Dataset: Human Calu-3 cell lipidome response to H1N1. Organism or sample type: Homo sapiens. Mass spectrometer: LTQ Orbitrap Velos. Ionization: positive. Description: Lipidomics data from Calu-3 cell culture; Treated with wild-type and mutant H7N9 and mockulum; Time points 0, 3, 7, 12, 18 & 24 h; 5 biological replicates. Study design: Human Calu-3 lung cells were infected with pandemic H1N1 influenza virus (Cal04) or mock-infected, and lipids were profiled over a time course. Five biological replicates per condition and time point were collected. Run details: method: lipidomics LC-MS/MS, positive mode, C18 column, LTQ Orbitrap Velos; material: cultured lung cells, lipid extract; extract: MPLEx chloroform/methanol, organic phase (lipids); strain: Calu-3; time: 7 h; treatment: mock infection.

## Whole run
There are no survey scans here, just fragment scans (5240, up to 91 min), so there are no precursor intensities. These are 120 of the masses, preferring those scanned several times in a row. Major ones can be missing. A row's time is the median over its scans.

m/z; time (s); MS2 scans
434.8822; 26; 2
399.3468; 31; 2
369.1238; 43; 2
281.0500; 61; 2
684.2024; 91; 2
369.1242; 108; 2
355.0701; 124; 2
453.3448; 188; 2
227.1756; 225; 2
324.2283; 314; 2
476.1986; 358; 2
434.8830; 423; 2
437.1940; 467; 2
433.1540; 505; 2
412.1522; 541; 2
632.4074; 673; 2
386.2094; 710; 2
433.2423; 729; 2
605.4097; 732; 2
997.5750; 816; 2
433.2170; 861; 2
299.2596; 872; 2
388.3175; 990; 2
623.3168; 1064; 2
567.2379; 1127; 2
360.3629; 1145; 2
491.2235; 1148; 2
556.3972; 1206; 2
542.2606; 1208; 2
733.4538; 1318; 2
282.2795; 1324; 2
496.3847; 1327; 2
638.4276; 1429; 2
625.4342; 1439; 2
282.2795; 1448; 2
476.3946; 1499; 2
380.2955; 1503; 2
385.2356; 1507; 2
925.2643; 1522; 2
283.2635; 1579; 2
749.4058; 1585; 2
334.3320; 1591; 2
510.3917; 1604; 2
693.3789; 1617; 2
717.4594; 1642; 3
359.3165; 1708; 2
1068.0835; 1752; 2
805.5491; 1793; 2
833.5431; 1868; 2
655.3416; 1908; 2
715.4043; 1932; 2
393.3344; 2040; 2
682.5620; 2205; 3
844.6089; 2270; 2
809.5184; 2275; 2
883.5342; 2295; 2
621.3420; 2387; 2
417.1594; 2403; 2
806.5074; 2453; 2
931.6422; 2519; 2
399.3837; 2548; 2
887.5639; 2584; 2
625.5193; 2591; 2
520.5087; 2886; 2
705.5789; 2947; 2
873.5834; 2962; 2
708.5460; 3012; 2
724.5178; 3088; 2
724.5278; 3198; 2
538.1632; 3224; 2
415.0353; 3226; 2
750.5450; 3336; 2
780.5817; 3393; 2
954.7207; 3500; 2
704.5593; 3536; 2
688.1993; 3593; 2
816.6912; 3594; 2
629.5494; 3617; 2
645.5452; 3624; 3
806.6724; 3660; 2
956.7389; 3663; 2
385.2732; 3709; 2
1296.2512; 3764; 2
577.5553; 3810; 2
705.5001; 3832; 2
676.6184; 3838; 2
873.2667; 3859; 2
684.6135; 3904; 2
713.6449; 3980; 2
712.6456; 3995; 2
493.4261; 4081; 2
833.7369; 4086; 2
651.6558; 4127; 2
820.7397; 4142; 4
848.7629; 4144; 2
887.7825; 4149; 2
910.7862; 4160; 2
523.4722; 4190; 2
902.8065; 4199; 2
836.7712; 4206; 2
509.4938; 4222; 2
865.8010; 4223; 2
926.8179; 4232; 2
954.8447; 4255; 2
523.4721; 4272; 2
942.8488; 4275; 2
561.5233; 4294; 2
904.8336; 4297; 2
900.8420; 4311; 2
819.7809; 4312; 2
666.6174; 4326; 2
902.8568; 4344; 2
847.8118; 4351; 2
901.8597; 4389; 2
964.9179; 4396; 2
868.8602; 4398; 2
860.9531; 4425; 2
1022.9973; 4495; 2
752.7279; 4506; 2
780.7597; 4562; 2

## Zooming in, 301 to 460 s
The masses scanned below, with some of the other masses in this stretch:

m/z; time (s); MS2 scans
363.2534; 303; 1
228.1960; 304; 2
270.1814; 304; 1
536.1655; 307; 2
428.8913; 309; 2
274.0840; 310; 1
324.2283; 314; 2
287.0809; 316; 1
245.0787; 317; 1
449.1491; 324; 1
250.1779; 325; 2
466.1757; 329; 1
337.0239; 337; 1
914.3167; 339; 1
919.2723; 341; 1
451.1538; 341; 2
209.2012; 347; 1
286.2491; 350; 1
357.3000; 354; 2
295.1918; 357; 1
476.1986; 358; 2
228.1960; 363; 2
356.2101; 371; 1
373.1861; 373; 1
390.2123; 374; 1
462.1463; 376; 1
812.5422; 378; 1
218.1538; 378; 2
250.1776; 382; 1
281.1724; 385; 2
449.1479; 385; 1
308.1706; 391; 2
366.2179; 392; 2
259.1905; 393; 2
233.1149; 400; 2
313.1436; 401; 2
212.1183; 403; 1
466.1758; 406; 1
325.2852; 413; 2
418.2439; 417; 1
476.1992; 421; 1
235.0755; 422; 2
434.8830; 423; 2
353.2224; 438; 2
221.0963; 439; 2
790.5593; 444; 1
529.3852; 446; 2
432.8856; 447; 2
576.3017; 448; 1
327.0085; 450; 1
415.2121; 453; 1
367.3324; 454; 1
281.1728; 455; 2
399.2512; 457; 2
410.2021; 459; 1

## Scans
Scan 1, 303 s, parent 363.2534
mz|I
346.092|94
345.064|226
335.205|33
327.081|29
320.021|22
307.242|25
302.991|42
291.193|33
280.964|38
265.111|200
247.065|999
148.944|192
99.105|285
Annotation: Ion formula probably C22H35O4+. A better scan would help confirm this. Some main peaks are unassigned, so the spectrum may be mixed.

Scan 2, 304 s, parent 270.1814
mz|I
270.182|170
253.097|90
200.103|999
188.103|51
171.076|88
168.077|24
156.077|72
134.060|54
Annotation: Formula candidates: C13H24N3O3+ 0.82. Top candidate: [M+H]+ of C13H23N3O3. If C13H24N3O3+: fragment formulas: 200.103 C8H14N3O3+, 188.103 C7H14N3O3+, 171.076 C7H11N2O3+, 156.077 C6H10N3O2+, 134.060 C8H8NO+.

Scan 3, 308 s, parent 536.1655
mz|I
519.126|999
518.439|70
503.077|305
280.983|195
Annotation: Likely siloxane background ion. A better scan would help confirm this.

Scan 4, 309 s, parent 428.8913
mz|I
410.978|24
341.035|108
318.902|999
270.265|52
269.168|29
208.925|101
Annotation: Likely inorganic or metal-containing ion.

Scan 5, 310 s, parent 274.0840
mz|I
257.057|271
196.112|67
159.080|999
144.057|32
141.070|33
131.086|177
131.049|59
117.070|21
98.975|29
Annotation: Ion formula probably C11H17NO5P+.
Annotated peaks:
131.049 C9H7O+
131.086 C10H11+
257.057 C11H14O5P+ (NH3 lost)

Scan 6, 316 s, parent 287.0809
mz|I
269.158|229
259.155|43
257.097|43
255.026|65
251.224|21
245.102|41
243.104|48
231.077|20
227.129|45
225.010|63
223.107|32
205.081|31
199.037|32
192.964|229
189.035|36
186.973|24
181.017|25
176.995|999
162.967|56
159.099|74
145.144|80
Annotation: Ion formula probably C9H21O6P2+. A better scan would help confirm this. Some main peaks are unassigned, so the spectrum may be mixed.

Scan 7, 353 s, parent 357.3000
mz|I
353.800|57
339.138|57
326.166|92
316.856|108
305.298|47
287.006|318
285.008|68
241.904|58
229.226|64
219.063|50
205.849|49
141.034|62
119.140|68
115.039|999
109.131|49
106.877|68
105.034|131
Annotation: C21H41O4+; most likely C21H40O4 as [M+H]+. No structure assigned. Likely class: Fatty Acyls.
Annotated peaks:
105.034 C7H5O+
115.039 C5H7O3+

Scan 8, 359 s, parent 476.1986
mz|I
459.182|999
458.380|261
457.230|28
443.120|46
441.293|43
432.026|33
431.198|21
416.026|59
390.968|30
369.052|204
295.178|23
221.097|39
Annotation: Likely siloxane background ion. A better scan would help confirm this.

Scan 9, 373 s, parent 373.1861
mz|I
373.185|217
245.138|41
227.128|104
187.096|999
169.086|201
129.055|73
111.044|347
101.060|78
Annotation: Ion formula C18H29O8+; adduct and structure open.
Annotated peaks:
101.060 C5H9O2+
111.044 C6H7O2+
129.055 C6H9O3+
169.086 C9H13O3+
187.096 C9H15O4+
227.128 C12H19O4+
245.138 C12H21O5+
373.185 C18H29O8+ (precursor)

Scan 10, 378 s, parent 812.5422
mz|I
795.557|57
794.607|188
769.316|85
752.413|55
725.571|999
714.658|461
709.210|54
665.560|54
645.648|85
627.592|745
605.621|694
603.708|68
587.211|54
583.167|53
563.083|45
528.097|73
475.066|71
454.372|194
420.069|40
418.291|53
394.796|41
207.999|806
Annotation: Ion formula probably C42H80NNaO10P+.
Annotated peaks:
627.592 C39H79O5+
665.560 C39H79NaO4P+

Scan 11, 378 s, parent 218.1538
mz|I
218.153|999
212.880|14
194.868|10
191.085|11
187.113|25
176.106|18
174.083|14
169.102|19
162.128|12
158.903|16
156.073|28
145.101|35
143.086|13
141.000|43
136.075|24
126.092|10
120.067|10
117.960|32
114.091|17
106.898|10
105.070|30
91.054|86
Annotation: Ion formula C14H20NO+; adduct and structure open.
Annotated peaks:
91.054 C7H7+
105.070 C8H9+
114.091 C6H12NO+
126.092 C7H12NO+ (C7H8 lost)
136.075 C8H10NO+ (C6H10 lost)
143.086 C11H11+ (C3H9NO lost)
145.101 C11H13+ (C3H7NO lost)
162.128 C11H16N+ (C3H4O lost)
169.102 C13H13+
176.106 C11H14NO+ (C3H6 lost)
187.113 C13H15O+ (CH5N lost)
218.153 C14H20NO+ (precursor)

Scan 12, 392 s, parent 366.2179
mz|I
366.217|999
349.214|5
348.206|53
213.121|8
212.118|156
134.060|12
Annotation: C22H28N3O2+; most likely C22H27N3O2 as [M+H]+. No structure assigned.
Annotated peaks:
134.060 C8H8NO+
212.118 C13H14N3+
348.206 C22H26N3O+ (H2O lost)
366.217 C22H28N3O2+ (precursor)

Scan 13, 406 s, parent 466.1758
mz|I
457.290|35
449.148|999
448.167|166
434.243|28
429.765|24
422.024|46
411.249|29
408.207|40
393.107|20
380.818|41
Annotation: Mass differences fit NH3 to 449.148. Formula candidates: C28H24N3O4+ 0.68. Top candidate: [M+H]+ of C28H23N3O4. If C28H24N3O4+: assigned product ions: 449.148 C28H21N2O4+, 448.167 C28H22N3O3+.

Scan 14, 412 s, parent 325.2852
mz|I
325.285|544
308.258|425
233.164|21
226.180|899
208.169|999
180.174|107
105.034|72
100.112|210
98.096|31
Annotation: Ion formula C19H37N2O2+; adduct and structure open.
Annotated peaks:
100.112 C6H14N+
105.034 C7H5O+
180.174 C12H22N+
208.169 C13H22NO+
226.180 C13H24NO2+ (C6H13N lost)
308.258 C19H34NO2+ (NH3 lost)
325.285 C19H37N2O2+ (precursor)

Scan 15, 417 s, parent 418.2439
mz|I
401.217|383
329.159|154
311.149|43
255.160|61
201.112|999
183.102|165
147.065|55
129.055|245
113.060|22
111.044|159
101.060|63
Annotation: C20H32O8, [M+NH4]+: (AA-BD)2 cylic or an isomer (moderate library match). O=C1CCCCC(=O)OCCCCOC(=O)CCCCC(=O)OCCCCO1.
Annotated peaks:
101.060 C5H9O2+
111.044 C6H7O2+
129.055 C6H9O3+
147.065 C6H11O4+
183.102 C10H15O3+
201.112 C10H17O4+
255.160 C14H23O4+
401.217 C20H33O8+ (NH3 lost)

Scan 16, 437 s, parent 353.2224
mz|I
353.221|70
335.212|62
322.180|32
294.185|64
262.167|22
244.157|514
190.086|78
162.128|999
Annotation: Ion formula C22H29N2O2+; adduct and structure open. Likely class: Oxazinanes.
Annotated peaks:
162.128 C11H16N+
190.086 C11H12NO2+
244.157 C15H20N2O+•
294.185 C20H24NO+ (C2H5NO lost)
335.212 C22H27N2O+ (H2O lost)
353.221 C22H29N2O2+ (precursor)

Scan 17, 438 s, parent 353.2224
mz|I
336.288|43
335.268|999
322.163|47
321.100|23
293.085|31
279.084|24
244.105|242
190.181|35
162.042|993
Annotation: Ion formula C22H29N2O2+; adduct and structure open. A better scan would help confirm this. Some main peaks are unassigned, so the spectrum may be mixed.

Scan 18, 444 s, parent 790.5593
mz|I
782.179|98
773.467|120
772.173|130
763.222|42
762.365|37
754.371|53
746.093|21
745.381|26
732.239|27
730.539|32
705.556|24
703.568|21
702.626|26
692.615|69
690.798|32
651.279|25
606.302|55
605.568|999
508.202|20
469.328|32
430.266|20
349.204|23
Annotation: Ion formula probably C42H81NO10P+. Likely class: Glycerophospholipids.

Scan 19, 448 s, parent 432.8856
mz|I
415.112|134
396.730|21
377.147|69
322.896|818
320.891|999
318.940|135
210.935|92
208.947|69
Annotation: Likely inorganic or metal-containing ion.

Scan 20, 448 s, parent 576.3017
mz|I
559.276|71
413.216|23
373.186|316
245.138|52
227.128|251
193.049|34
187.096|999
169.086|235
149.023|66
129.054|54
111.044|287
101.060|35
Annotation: C27H46NO12+; most likely C27H42O12 as [M+NH4]+. No structure assigned.
Annotated peaks:
111.044 C6H7O2+
129.054 C6H9O3+
149.023 C8H5O3+
169.086 C9H13O3+
187.096 C9H15O4+
227.128 C12H19O4+
245.138 C12H21O5+
373.186 C18H29O8+
559.276 C27H43O12+ (NH3 lost)

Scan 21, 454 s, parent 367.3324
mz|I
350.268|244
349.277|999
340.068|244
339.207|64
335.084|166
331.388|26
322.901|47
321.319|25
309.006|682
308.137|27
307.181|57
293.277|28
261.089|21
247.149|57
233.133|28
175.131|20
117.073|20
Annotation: Ion formula C22H43N2O2+; adduct and structure open. A better scan would help confirm this. Some main peaks are unassigned, so the spectrum may be mixed.

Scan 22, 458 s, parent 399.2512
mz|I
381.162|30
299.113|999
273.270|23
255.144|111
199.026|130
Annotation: Ion formula C18H40O7P+; adduct and structure open. A better scan would help confirm this. Some main peaks are unassigned, so the spectrum may be mixed.

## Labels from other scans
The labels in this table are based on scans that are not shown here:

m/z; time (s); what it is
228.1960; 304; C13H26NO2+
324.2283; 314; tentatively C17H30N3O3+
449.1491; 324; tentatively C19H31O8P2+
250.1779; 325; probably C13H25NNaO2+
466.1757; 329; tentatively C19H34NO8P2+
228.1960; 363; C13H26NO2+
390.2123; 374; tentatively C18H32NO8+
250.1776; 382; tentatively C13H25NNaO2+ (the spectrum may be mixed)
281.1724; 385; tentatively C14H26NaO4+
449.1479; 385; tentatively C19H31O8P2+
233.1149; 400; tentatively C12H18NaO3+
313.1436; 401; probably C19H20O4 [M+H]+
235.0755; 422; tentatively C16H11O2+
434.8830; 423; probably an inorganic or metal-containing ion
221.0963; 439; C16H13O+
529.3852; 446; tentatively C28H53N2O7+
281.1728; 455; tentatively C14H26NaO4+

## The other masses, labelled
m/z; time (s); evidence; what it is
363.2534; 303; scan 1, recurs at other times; tentatively C22H35O4+ (the spectrum may be mixed) (perhaps background, or a peak's tail)
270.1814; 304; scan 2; unlabelled
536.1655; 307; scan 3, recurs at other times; probably a siloxane background ion (perhaps background, or a peak's tail)
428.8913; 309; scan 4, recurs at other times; probably an inorganic or metal-containing ion (perhaps background, or a peak's tail)
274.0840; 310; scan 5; tentatively C11H17NO5P+
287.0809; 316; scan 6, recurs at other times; tentatively C9H21O6P2+ (the spectrum may be mixed) (perhaps background, or a peak's tail)
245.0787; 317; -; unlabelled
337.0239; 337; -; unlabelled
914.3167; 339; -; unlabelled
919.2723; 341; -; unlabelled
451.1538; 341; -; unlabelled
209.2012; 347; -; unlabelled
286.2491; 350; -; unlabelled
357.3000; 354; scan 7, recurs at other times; probably C21H40O4 [M+H]+ (perhaps background, or a peak's tail)
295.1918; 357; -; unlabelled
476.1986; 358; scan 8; probably a siloxane background ion
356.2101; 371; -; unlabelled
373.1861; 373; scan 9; C18H29O8+
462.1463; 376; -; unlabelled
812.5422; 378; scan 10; tentatively C42H80NNaO10P+
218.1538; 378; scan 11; C14H20NO+
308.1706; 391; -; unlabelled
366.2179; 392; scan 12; probably C22H27N3O2 [M+H]+
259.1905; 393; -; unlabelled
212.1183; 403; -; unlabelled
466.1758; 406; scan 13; unlabelled
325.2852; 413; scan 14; C19H37N2O2+
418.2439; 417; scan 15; tentatively (AA-BD)2 cylic or an isomer, C20H32O8 [M+NH4]+, usually a lab contaminant
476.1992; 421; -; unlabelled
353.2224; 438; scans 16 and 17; C22H29N2O2+
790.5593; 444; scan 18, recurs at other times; tentatively C42H81NO10P+ (perhaps background, or a peak's tail)
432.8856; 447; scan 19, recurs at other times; probably an inorganic or metal-containing ion (perhaps background, or a peak's tail)
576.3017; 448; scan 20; probably C27H42O12 [M+NH4]+
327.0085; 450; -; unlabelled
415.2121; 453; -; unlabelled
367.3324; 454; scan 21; probably C22H43N2O2+ (the spectrum may be mixed)
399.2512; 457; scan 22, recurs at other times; probably C18H40O7P+ (the spectrum may be mixed) (perhaps background, or a peak's tail)
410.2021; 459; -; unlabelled